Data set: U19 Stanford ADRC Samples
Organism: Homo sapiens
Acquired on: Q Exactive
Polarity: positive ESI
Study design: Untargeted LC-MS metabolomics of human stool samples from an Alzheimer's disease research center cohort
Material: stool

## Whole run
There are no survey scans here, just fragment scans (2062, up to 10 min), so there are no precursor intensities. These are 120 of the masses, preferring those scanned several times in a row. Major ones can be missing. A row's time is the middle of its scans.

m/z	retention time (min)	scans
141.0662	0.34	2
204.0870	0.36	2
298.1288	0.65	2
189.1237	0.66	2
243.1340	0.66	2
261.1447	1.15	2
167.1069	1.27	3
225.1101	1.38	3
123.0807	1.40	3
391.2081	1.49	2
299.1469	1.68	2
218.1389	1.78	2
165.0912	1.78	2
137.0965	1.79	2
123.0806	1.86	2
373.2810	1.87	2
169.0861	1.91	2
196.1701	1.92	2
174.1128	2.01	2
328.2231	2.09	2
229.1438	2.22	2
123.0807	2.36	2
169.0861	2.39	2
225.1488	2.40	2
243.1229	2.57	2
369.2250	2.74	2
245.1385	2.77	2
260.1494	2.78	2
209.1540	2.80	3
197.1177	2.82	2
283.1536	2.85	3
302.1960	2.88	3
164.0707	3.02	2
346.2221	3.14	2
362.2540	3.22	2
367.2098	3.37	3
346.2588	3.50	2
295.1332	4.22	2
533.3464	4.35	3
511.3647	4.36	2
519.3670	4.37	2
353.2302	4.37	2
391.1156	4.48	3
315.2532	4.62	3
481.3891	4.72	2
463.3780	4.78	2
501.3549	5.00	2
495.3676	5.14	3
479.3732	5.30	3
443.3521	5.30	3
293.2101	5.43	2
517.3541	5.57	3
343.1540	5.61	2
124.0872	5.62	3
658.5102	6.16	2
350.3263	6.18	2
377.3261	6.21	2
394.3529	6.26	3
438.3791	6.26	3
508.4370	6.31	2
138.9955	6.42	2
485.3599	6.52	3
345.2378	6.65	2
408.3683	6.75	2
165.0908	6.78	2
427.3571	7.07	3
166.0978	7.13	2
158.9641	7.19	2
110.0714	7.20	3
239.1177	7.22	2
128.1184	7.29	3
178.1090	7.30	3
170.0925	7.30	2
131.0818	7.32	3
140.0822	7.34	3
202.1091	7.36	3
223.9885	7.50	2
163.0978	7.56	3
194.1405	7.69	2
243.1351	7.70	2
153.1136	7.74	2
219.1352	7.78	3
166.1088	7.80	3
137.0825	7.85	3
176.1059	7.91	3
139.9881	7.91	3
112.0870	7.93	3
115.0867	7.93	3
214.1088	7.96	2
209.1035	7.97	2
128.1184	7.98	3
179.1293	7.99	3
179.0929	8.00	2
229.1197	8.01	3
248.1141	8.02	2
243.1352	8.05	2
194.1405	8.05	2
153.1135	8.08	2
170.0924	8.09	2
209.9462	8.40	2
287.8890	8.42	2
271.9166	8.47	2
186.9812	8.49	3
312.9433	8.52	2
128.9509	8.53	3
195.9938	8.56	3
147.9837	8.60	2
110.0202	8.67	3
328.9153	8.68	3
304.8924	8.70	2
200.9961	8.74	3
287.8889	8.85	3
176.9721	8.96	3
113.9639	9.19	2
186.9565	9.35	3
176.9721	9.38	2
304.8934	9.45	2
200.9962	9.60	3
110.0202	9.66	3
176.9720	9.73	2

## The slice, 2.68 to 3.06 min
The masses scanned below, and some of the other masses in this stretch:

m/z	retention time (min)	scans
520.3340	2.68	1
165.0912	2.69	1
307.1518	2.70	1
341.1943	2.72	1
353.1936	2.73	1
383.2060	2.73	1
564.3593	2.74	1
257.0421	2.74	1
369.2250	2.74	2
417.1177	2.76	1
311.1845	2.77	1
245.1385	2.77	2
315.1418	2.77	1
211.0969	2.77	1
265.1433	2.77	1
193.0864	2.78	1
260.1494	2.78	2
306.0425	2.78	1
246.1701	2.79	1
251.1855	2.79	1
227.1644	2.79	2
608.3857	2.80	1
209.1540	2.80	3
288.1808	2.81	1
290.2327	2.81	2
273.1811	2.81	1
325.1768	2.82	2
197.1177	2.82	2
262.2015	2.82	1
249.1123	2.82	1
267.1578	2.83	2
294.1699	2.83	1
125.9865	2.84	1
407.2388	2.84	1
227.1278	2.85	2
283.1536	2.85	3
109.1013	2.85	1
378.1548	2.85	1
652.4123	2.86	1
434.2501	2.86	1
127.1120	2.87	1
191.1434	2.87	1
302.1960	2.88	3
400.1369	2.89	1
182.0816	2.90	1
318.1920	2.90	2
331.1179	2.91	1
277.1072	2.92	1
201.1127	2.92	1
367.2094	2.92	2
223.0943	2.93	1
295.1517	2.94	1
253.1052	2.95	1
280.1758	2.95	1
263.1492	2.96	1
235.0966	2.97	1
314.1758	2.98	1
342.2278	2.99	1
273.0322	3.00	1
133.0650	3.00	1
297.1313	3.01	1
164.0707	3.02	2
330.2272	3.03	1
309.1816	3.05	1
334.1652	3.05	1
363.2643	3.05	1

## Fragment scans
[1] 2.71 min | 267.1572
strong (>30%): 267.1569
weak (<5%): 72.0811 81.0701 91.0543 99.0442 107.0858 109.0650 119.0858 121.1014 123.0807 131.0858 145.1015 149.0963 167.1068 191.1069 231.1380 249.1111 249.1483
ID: Ion C13H24NaO4+, likely [M+Na]+ of C13H24O4; structure open. A better scan would help confirm this.
Peak assignments:
267.1569: C13H24NaO4+ (precursor)
167.1068: C10H15O2+
149.0963: C10H13O+
145.1015: C11H13+
131.0858: C10H11+
123.0807: C8H11O+
121.1014: C9H13+
119.0858: C9H11+
109.0650: C7H9O+
107.0858: C8H11+
99.0442: C5H7O2+
91.0543: C7H7+
81.0701: C6H9+

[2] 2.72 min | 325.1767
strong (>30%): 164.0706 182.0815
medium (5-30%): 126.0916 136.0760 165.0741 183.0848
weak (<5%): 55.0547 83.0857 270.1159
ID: Tentative composition C16H25N2O5+. A better scan would help confirm this.
Peak assignments:
182.0815: C9H12NO3+
164.0706: C9H10NO2+
136.0760: C8H10NO+
126.0916: C7H12NO+

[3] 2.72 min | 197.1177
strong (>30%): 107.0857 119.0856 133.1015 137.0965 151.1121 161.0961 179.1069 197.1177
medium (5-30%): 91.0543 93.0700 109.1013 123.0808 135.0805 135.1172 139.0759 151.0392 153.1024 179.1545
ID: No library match. No confident formula. Neutral losses: H2O to 179.1069, 2 H2O to 161.0961, C2H4O2 to 137.0965, CH2O2 + H2O to 133.1015. Low-mass fragments fit 153.1024 C8H13N2O+, 151.1121 C10H15O+, 139.0759 C8H11O2+, 137.0965 C9H13O+, 135.1172 C10H15+, 135.0805 C9H11O+, 133.1015 C10H13+, 123.0808 C8H11O+, 119.0856 C9H11+, 109.1013 C8H13+, 107.0857 C8H11+, 93.0700 C7H9+, 91.0543 C7H7+.

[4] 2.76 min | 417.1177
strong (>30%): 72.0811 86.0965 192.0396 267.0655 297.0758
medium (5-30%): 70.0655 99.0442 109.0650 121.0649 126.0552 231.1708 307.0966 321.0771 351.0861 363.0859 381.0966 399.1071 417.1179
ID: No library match. No confident formula. Neutral losses: H2O to 399.1071, 2 H2O to 381.0966, 3 H2O to 363.0859. Low-mass fragments fit 126.0552 C6H8NO2+, 121.0649 C8H9O+, 109.0650 C7H9O+, 99.0442 C5H7O2+, 86.0965 C5H12N+, 72.0811 C4H10N+, 70.0655 C4H8N+.

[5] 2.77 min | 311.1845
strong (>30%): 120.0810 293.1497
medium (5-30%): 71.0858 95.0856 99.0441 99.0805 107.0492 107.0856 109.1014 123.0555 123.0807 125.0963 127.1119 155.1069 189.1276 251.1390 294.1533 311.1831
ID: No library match. No confident formula. Low-mass fragments fit 155.1069 C9H15O2+, 127.1119 C8H15O+, 125.0963 C8H13O+, 123.0807 C8H11O+, 123.0555 C6H7N2O+, 120.0810 C8H10N+, 109.1014 C8H13+, 107.0856 C8H11+, 107.0492 C7H7O+, 99.0805 C6H11O+, 99.0441 C5H7O2+, 95.0856 C7H11+, 71.0858 C5H11+.

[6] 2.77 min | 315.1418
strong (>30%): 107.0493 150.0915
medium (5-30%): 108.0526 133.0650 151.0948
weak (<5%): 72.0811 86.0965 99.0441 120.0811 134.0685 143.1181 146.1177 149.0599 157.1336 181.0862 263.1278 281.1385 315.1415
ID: Composition C13H24NaO7+; not identified further. Another ion of the same compound would help confirm this. Much of the strong signal is not assigned to this ion.

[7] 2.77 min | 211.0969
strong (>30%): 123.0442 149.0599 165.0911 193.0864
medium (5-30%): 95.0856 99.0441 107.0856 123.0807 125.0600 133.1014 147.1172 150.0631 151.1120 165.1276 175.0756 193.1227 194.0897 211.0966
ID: Ion C11H15O4+, likely [M+H]+ of C11H14O4; structure open.
Possible structures for C11H14O4 [M+H]+ (probability):
0.23 O=C(O)CCCCc1cc(O)cc(O)c1
0.08 5-34DiHydroxyPhenylValeric acid, O=C(O)CCCCc1ccc(O)c(O)c1
0.69 other
Peak assignments:
211.0966: C11H15O4+ (precursor)
193.0864: C11H13O3+ loss of H2O
175.0756: C11H11O2+ loss of 2 H2O
165.0911: C10H13O2+ loss of CH2O2
149.0599: C9H9O2+ loss of C2H6O2
133.1014: C10H13+ loss of CH2O4
125.0600: C7H9O2+ loss of C4H6O2
123.0807: C8H11O+ loss of C3H4O3
123.0442: C7H7O2+ loss of C4H8O2
107.0856: C8H11+
99.0441: C5H7O2+
95.0856: C7H11+

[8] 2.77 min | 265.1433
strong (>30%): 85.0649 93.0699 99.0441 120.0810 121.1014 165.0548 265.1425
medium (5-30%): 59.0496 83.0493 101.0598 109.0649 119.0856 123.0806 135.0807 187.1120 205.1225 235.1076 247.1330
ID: The ion is best explained as C15H21O4+.
Peak assignments:
265.1425: C15H21O4+ (precursor)
247.1330: C15H19O3+ loss of H2O
205.1225: C13H17O2+ loss of C2H4O2
187.1120: C13H15O+ loss of C2H6O3
165.0548: C9H9O3+
135.0807: C9H11O+
123.0806: C8H11O+
121.1014: C9H13+
119.0856: C9H11+
109.0649: C7H9O+
101.0598: C5H9O2+
99.0441: C5H7O2+
93.0699: C7H9+
85.0649: C5H9O+
83.0493: C5H7O+
59.0496: C3H7O+

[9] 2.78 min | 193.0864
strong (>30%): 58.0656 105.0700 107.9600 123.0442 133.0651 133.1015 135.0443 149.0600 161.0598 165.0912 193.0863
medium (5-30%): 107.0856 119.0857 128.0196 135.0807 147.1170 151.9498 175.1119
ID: Comes out with scan 7, and the two masses fit one molecule, C11H14O4, as [M+H]+ there and [M+H-H2O]+ here. The ion is then C11H13O3+.
Peak assignments:
193.0863: C11H13O3+ (precursor)
165.0912: C10H13O2+ loss of CO
161.0598: C10H9O2+ loss of CH4O
149.0600: C9H9O2+ loss of C2H4O
135.0807: C9H11O+ loss of C2H2O2
135.0443: C8H7O2+ loss of C3H6O
133.0651: C9H9O+ loss of C2H4O2
123.0442: C7H7O2+ loss of C4H6O
119.0857: C9H11+ loss of C2H2O3
107.0856: C8H11+ loss of C3H2O3
105.0700: C8H9+ loss of C3H4O3

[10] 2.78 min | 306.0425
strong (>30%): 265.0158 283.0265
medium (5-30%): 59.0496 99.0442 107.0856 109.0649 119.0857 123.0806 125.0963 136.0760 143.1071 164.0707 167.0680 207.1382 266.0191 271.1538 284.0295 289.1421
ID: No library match. No confident formula. Low-mass fragments fit 136.0760 C8H10NO+, 109.0649 C7H9O+, 99.0442 C5H7O2+, 59.0496 C3H7O+.

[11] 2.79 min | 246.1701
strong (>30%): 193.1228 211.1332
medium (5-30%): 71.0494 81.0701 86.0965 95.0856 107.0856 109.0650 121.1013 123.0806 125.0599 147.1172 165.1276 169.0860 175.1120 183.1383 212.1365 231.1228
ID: Ion C12H24NO4+, likely [M+NH4]+ of C12H20O4; structure open.
Peak assignments:
211.1332: C12H19O3+ loss of H2O + NH3
193.1228: C12H17O2+ loss of 2 H2O + NH3
183.1383: C11H19O2+ loss of CH5NO2
175.1120: C12H15O+
169.0860: C9H13O3+
165.1276: C11H17O+
147.1172: C11H15+
125.0599: C7H9O2+
123.0806: C8H11O+
121.1013: C9H13+
109.0650: C7H9O+
107.0856: C8H11+
95.0856: C7H11+
81.0701: C6H9+
71.0494: C4H7O+

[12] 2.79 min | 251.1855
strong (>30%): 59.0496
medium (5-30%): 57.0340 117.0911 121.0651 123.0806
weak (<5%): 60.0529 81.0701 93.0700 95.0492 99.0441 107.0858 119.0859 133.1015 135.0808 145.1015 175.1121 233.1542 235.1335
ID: Ion C12H27O5+, likely [M+H]+ of C12H26O5; structure open. Class: Organooxygen compounds.
Possible structures for C12H26O5 [M+H]+ (probability):
0.48 Tetrapropylene glycol, CC(O)COC(C)COC(C)COC(C)CO
0.05 CC(O)COCC(C)OC(C)COCC(C)O
0.04 1-[2-[2-(2-hydroxypropoxy)propoxy]propoxy]propan-2-ol, CC(O)COCC(C)OCC(C)OCC(C)O
0.04 CC(O)COC(C)COCC(C)OCC(C)O
0.39 other
Peak assignments:
133.1015: C10H13+
123.0806: C8H11O+
121.0651: C8H9O+
117.0911: C6H13O2+
59.0496: C3H7O+
57.0340: C3H5O+

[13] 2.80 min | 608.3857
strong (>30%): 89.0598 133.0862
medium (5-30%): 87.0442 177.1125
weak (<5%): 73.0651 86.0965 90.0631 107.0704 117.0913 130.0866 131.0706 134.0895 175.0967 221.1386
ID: [M+NH4]+ of C26H54O14. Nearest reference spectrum HO-PEG13-OH, OCCOCCOCCOCCOCCOCCOCCOCCOCCOCCOCCOCCOCCO; the fit is partial, so an isomer is as likely.
Peak assignments:
221.1386: C10H21O5+
177.1125: C8H17O4+
133.0862: C6H13O3+
117.0913: C6H13O2+
89.0598: C4H9O2+
87.0442: C4H7O2+
73.0651: C4H9O+

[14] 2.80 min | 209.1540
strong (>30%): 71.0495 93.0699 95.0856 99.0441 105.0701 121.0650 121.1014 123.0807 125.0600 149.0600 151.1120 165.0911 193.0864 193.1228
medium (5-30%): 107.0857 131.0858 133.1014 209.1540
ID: Ion C13H21O2+, likely [M+H]+ of C13H20O2; structure open.
Peak assignments:
209.1540: C13H21O2+ (precursor)
193.1228: C12H17O2+ loss of CH4
165.0911: C10H13O2+ loss of C3H8
151.1120: C10H15O+ loss of C3H6O
133.1014: C10H13+ loss of C3H8O2
131.0858: C10H11+
125.0600: C7H9O2+ loss of C6H12
123.0807: C8H11O+ loss of C5H10O
121.1014: C9H13+ loss of C4H8O2
121.0650: C8H9O+ loss of C5H12O
107.0857: C8H11+
105.0701: C8H9+
99.0441: C5H7O2+
95.0856: C7H11+
93.0699: C7H9+
71.0495: C4H7O+

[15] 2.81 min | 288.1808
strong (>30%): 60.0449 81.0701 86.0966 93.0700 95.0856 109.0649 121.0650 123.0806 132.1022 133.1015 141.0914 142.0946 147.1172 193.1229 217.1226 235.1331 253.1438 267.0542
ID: Composition C14H26NO5+; not identified further.
Peak assignments:
253.1438: C14H21O4+ loss of H2O + NH3
235.1331: C14H19O3+ loss of 2 H2O + NH3
217.1226: C14H17O2+
193.1229: C12H17O2+
147.1172: C11H15+
141.0914: C8H13O2+
133.1015: C10H13+
123.0806: C8H11O+
121.0650: C8H9O+
109.0649: C7H9O+
95.0856: C7H11+
93.0700: C7H9+
81.0701: C6H9+

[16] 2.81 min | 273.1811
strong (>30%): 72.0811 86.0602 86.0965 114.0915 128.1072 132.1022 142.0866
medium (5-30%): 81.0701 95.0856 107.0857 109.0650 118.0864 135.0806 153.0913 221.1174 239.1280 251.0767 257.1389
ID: Ion C13H25N2O4+, likely [M+H]+ of C13H24N2O4; structure open.
Peak assignments:
153.0913: C9H13O2+
142.0866: C7H12NO2+
135.0806: C9H11O+
132.1022: C6H14NO2+
128.1072: C7H14NO+
118.0864: C5H12NO2+
114.0915: C6H12NO+
109.0650: C7H9O+
107.0857: C8H11+
95.0856: C7H11+
86.0965: C5H12N+
86.0602: C4H8NO+
81.0701: C6H9+
72.0811: C4H10N+

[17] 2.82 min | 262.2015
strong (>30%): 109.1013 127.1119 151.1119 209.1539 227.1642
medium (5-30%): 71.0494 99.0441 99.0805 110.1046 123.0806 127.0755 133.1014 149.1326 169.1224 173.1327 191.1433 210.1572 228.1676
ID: Elutes with scan 1, and the two masses fit one molecule, C13H24O4, as [M+Na]+ there and [M+NH4]+ here. So this ion is probably C13H28NO4+.
Possible structures for C13H24O4 [M+NH4]+ (probability):
0.11 CC(=O)CCC(O)C1(C)CCC(C(C)(C)O)O1
0.89 other
Peak assignments:
227.1642: C13H23O3+ loss of H2O + NH3
209.1539: C13H21O2+ loss of 2 H2O + NH3
191.1433: C13H19O+
173.1327: C13H17+
169.1224: C10H17O2+
151.1119: C10H15O+
149.1326: C11H17+
133.1014: C10H13+
127.1119: C8H15O+
127.0755: C7H11O2+
123.0806: C8H11O+
109.1013: C8H13+
99.0805: C6H11O+
99.0441: C5H7O2+
71.0494: C4H7O+

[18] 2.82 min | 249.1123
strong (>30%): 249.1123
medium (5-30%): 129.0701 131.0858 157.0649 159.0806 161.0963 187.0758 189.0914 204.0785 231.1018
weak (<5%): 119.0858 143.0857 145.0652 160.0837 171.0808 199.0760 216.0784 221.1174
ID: Composition C14H17O4+; not identified further.
Peak assignments:
249.1123: C14H17O4+ (precursor)
231.1018: C14H15O3+ loss of H2O
221.1174: C13H17O3+ loss of CO
216.0784: C13H12O3+•
204.0785: C12H12O3+•
199.0760: C13H11O2+
189.0914: C12H13O2+ loss of C2H4O2
187.0758: C12H11O2+ loss of C2H6O2
171.0808: C12H11O+ loss of C2H6O3
161.0963: C11H13O+ loss of C3H4O3
159.0806: C11H11O+ loss of C3H6O3
157.0649: C11H9O+ loss of C3H8O3
145.0652: C10H9O+
143.0857: C11H11+
131.0858: C10H11+
129.0701: C10H9+
119.0858: C9H11+

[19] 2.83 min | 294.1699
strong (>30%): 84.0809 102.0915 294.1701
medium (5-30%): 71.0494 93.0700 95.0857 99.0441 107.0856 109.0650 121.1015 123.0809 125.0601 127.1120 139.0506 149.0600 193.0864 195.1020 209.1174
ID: Composition C16H24NO4+; not identified further.
Peak assignments:
294.1701: C16H24NO4+ (precursor)
209.1174: C12H17O3+ loss of C4H7NO
195.1020: C11H15O3+ loss of C5H9NO
193.0864: C11H13O3+
149.0600: C9H9O2+
127.1120: C8H15O+
125.0601: C7H9O2+
123.0809: C8H11O+
121.1015: C9H13+
109.0650: C7H9O+
107.0856: C8H11+
102.0915: C5H12NO+
99.0441: C5H7O2+
95.0857: C7H11+
93.0700: C7H9+
84.0809: C5H10N+
71.0494: C4H7O+

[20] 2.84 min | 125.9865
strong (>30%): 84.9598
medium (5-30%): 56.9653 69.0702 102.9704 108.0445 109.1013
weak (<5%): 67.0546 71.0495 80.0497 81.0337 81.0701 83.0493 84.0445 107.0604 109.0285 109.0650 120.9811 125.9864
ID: Reads as calcium adduct ion (CaC3H4NO2+).

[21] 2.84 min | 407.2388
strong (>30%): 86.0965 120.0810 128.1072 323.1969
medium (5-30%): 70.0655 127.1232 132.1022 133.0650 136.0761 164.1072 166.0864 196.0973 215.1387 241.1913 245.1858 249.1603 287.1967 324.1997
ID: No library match. Tentative formulas, best first: C18H35N2O8+ 0.67. If C18H35N2O8+: peaks explained: 323.1969 C17H27N2O4+, 287.1967 C14H27N2O4+, 245.1858 C12H25N2O3+, 241.1913 C13H25N2O2+, 215.1387 C10H19N2O3+, 196.0973 C10H14NO3+, 166.0864 C9H12NO2+, 164.1072 C10H14NO+, 136.0761 C8H10NO+, 133.0650 C9H9O+, 132.1022 C6H14NO2+, 128.1072 C7H14NO+, 127.1232 C7H15N2+, 120.0810 C8H10N+, 86.0965 C5H12N+, 70.0655 C4H8N+. Neutral losses: C6H10O5 to 245.1858.

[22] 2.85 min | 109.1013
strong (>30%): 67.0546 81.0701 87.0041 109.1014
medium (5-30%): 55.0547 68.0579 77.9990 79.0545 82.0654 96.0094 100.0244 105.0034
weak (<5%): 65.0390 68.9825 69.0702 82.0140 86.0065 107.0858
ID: Composition C8H13+; not identified further.
Peak assignments:
109.1014: C8H13+ (precursor)
81.0701: C6H9+ loss of C2H4
79.0545: C6H7+ loss of C2H6
67.0546: C5H7+ loss of C3H6
55.0547: C4H7+ loss of C4H6

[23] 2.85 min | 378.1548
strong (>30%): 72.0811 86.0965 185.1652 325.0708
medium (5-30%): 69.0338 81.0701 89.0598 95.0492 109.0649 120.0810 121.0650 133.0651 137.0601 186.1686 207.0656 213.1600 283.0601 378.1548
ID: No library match. No confident formula. Low-mass fragments fit 137.0601 C8H9O2+, 121.0650 C8H9O+, 120.0810 C8H10N+, 109.0649 C7H9O+, 95.0492 C6H7O+, 89.0598 C4H9O2+, 86.0965 C5H12N+, 81.0701 C6H9+, 72.0811 C4H10N+, 69.0338 C4H5O+.

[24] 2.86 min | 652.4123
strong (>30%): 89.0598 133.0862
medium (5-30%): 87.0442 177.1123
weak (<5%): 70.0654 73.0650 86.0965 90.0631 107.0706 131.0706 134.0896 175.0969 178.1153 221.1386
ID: C28H58O15, [M+NH4]+: HO-PEG14-OH or an isomer (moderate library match). C(COCCOCCOCCOCCO)OCCOCCOCCOCCOCCOCCOCCOCCOCCO.
Peak assignments:
221.1386: C10H21O5+
177.1123: C8H17O4+
175.0969: C8H15O4+
133.0862: C6H13O3+
131.0706: C6H11O3+
89.0598: C4H9O2+
87.0442: C4H7O2+
73.0650: C4H9O+

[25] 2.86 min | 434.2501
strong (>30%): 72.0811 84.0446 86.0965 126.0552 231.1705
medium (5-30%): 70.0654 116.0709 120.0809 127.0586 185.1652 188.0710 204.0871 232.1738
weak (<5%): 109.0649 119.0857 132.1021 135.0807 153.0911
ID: Ion C19H36N3O8+, likely [M+H]+ of C19H35N3O8; structure open.
Peak assignments:
231.1705: C11H23N2O3+
204.0871: C8H14NO5+
188.0710: C11H10NO2+
185.1652: C10H21N2O+
153.0911: C9H13O2+
132.1021: C6H14NO2+
126.0552: C6H8NO2+
120.0809: C8H10N+
116.0709: C5H10NO2+
86.0965: C5H12N+
84.0446: C4H6NO+
72.0811: C4H10N+
70.0654: C4H8N+

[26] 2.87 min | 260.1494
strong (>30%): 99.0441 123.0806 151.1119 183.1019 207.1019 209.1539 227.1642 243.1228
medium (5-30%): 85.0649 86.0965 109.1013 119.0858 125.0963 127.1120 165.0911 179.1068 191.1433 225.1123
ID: Composition C12H22NO5+; not identified further.
Peak assignments:
243.1228: C12H19O5+ loss of NH3
225.1123: C12H17O4+ loss of H2O + NH3
207.1019: C12H15O3+ loss of 2 H2O + NH3
183.1019: C10H15O3+ loss of C2H7NO2
179.1068: C11H15O2+
165.0911: C10H13O2+
151.1119: C10H15O+
127.1120: C8H15O+
125.0963: C8H13O+
123.0806: C8H11O+
119.0858: C9H11+
109.1013: C8H13+
99.0441: C5H7O2+
85.0649: C5H9O+

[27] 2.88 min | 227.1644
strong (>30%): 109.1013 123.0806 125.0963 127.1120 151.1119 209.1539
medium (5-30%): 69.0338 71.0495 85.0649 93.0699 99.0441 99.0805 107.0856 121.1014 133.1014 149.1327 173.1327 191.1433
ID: Composition C13H23O3+; not identified further.
Peak assignments:
209.1539: C13H21O2+ loss of H2O
191.1433: C13H19O+ loss of 2 H2O
173.1327: C13H17+ loss of 3 H2O
151.1119: C10H15O+ loss of C3H8O2
149.1327: C11H17+ loss of C2H6O3
133.1014: C10H13+
127.1120: C8H15O+
125.0963: C8H13O+
123.0806: C8H11O+
121.1014: C9H13+
109.1013: C8H13+
107.0856: C8H11+
99.0805: C6H11O+
99.0441: C5H7O2+
93.0699: C7H9+
85.0649: C5H9O+
71.0495: C4H7O+
69.0338: C4H5O+

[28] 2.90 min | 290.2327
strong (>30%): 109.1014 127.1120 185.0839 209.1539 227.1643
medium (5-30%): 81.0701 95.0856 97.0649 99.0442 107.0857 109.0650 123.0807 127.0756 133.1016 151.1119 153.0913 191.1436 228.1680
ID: Ion C15H32NO4+, likely [M+NH4]+ of C15H28O4; structure open.
Peak assignments:
227.1643: C13H23O3+
209.1539: C13H21O2+
191.1436: C13H19O+
153.0913: C9H13O2+
151.1119: C10H15O+
133.1016: C10H13+
127.1120: C8H15O+
127.0756: C7H11O2+
123.0807: C8H11O+
109.1014: C8H13+
109.0650: C7H9O+
107.0857: C8H11+
99.0442: C5H7O2+
97.0649: C6H9O+
95.0856: C7H11+
81.0701: C6H9+

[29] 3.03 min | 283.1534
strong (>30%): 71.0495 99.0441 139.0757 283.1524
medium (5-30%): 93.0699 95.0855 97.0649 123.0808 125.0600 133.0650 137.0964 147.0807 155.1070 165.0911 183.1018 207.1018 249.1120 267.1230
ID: Composition C15H23O5+; not identified further.
Possible structures for C15H22O5 [M+H]+ (probability):
0.12 2,5,8,11,14-Pentadecanepentone, CC(=O)CCC(=O)CCC(=O)CCC(=O)CCC(C)=O
0.07 4,4-bis(2-oxopropyl)nonane-2,5,8-trione, CC(=O)CCC(=O)C(CC(C)=O)(CC(C)=O)CC(C)=O
0.81 other
Peak assignments:
283.1524: C15H23O5+ (precursor)
267.1230: C14H19O5+ loss of CH4
249.1120: C14H17O4+
207.1018: C12H15O3+ loss of C3H8O2
183.1018: C10H15O3+
165.0911: C10H13O2+
155.1070: C9H15O2+
147.0807: C10H11O+
139.0757: C8H11O2+
137.0964: C9H13O+
133.0650: C9H9O+
125.0600: C7H9O2+
123.0808: C8H11O+
99.0441: C5H7O2+
97.0649: C6H9O+
95.0855: C7H11+
93.0699: C7H9+
71.0495: C4H7O+

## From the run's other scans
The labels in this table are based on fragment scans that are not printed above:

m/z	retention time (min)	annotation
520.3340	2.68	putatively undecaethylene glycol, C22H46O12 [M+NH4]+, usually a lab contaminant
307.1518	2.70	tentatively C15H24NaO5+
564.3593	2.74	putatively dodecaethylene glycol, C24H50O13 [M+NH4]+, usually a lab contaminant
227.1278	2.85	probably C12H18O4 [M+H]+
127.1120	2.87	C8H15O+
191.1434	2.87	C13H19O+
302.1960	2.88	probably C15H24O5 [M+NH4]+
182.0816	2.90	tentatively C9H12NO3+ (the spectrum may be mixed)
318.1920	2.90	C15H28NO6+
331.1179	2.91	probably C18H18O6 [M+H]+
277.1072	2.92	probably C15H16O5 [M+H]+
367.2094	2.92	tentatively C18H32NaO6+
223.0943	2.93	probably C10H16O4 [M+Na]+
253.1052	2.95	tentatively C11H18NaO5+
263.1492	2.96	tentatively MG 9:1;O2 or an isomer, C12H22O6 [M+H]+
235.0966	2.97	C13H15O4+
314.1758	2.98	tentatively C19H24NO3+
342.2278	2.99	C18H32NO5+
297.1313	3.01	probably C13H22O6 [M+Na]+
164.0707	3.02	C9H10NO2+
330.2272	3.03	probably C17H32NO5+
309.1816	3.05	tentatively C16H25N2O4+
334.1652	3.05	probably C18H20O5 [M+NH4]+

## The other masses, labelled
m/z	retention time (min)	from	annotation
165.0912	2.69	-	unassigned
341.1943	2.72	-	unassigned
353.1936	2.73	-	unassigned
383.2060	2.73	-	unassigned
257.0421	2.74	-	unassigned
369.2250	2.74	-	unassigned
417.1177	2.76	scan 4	unassigned
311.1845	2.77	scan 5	unassigned
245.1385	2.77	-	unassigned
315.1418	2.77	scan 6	probably C13H24NaO7+ (the spectrum may be mixed)
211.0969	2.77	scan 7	probably C11H14O4 [M+H]+
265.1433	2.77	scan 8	C15H21O4+
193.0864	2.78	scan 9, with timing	probably [M+H-H2O]+ of the molecule that gives 211.0969 (C11H14O4)
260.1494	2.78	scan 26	C12H22NO5+
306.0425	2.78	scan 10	unassigned
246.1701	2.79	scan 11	probably C12H20O4 [M+NH4]+
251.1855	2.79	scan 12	probably C12H26O5 [M+H]+
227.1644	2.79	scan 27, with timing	probably [M+H-H2O]+ of the molecule that gives 262.2015 (C13H24O4)
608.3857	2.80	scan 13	tentatively HO-PEG13-OH or an isomer, C26H54O14 [M+NH4]+, usually a lab contaminant
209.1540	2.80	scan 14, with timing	probably [M+H-2H2O]+ of the molecule that gives 262.2015 (C13H24O4)
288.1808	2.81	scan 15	C14H26NO5+
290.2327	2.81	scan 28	probably C15H28O4 [M+NH4]+
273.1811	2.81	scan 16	probably C13H24N2O4 [M+H]+
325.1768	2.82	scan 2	tentatively C16H25N2O5+
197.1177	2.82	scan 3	unassigned
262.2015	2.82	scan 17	probably C13H24O4 [M+NH4]+
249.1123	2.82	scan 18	C14H17O4+
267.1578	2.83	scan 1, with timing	probably [M+Na]+ of the molecule that gives 262.2015 (C13H24O4)
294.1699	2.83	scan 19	C16H24NO4+
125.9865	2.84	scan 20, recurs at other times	probably a calcium adduct ion (perhaps background, or a peak's tail)
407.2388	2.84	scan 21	unassigned
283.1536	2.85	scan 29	C15H23O5+
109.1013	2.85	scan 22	C8H13+
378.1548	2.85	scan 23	unassigned
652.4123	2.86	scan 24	tentatively HO-PEG14-OH or an isomer, C28H58O15 [M+NH4]+, usually a lab contaminant
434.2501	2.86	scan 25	probably C19H35N3O8 [M+H]+
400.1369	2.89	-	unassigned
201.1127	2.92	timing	probably [M+H]+ of the molecule that gives 223.0943 (C10H16O4)
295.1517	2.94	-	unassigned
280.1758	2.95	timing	probably [M+NH4]+ of the molecule that gives 263.1492 (tentatively MG 9:1;O2 or an isomer)
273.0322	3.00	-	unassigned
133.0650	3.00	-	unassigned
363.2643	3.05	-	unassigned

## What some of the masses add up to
- At 2.77 min, 2 masses probably come from one molecule, C11H14O4: 211.0969 [M+H]+ and 193.0864 [M+H-H2O]+.
- At 2.82 min, 4 masses probably come from one molecule, C13H24O4: 262.2015 [M+NH4]+, 267.1578 [M+Na]+, 227.1644 [M+H-H2O]+ and 209.1540 [M+H-2H2O]+.
- At 2.93 min, 2 masses probably come from one molecule, C10H16O4: 223.0943 [M+Na]+ and 201.1127 [M+H]+.
- At 2.96 min, 2 masses probably come from one molecule, tentatively MG 9:1;O2 or an isomer (C12H22O6): 263.1492 [M+H]+ and 280.1758 [M+NH4]+.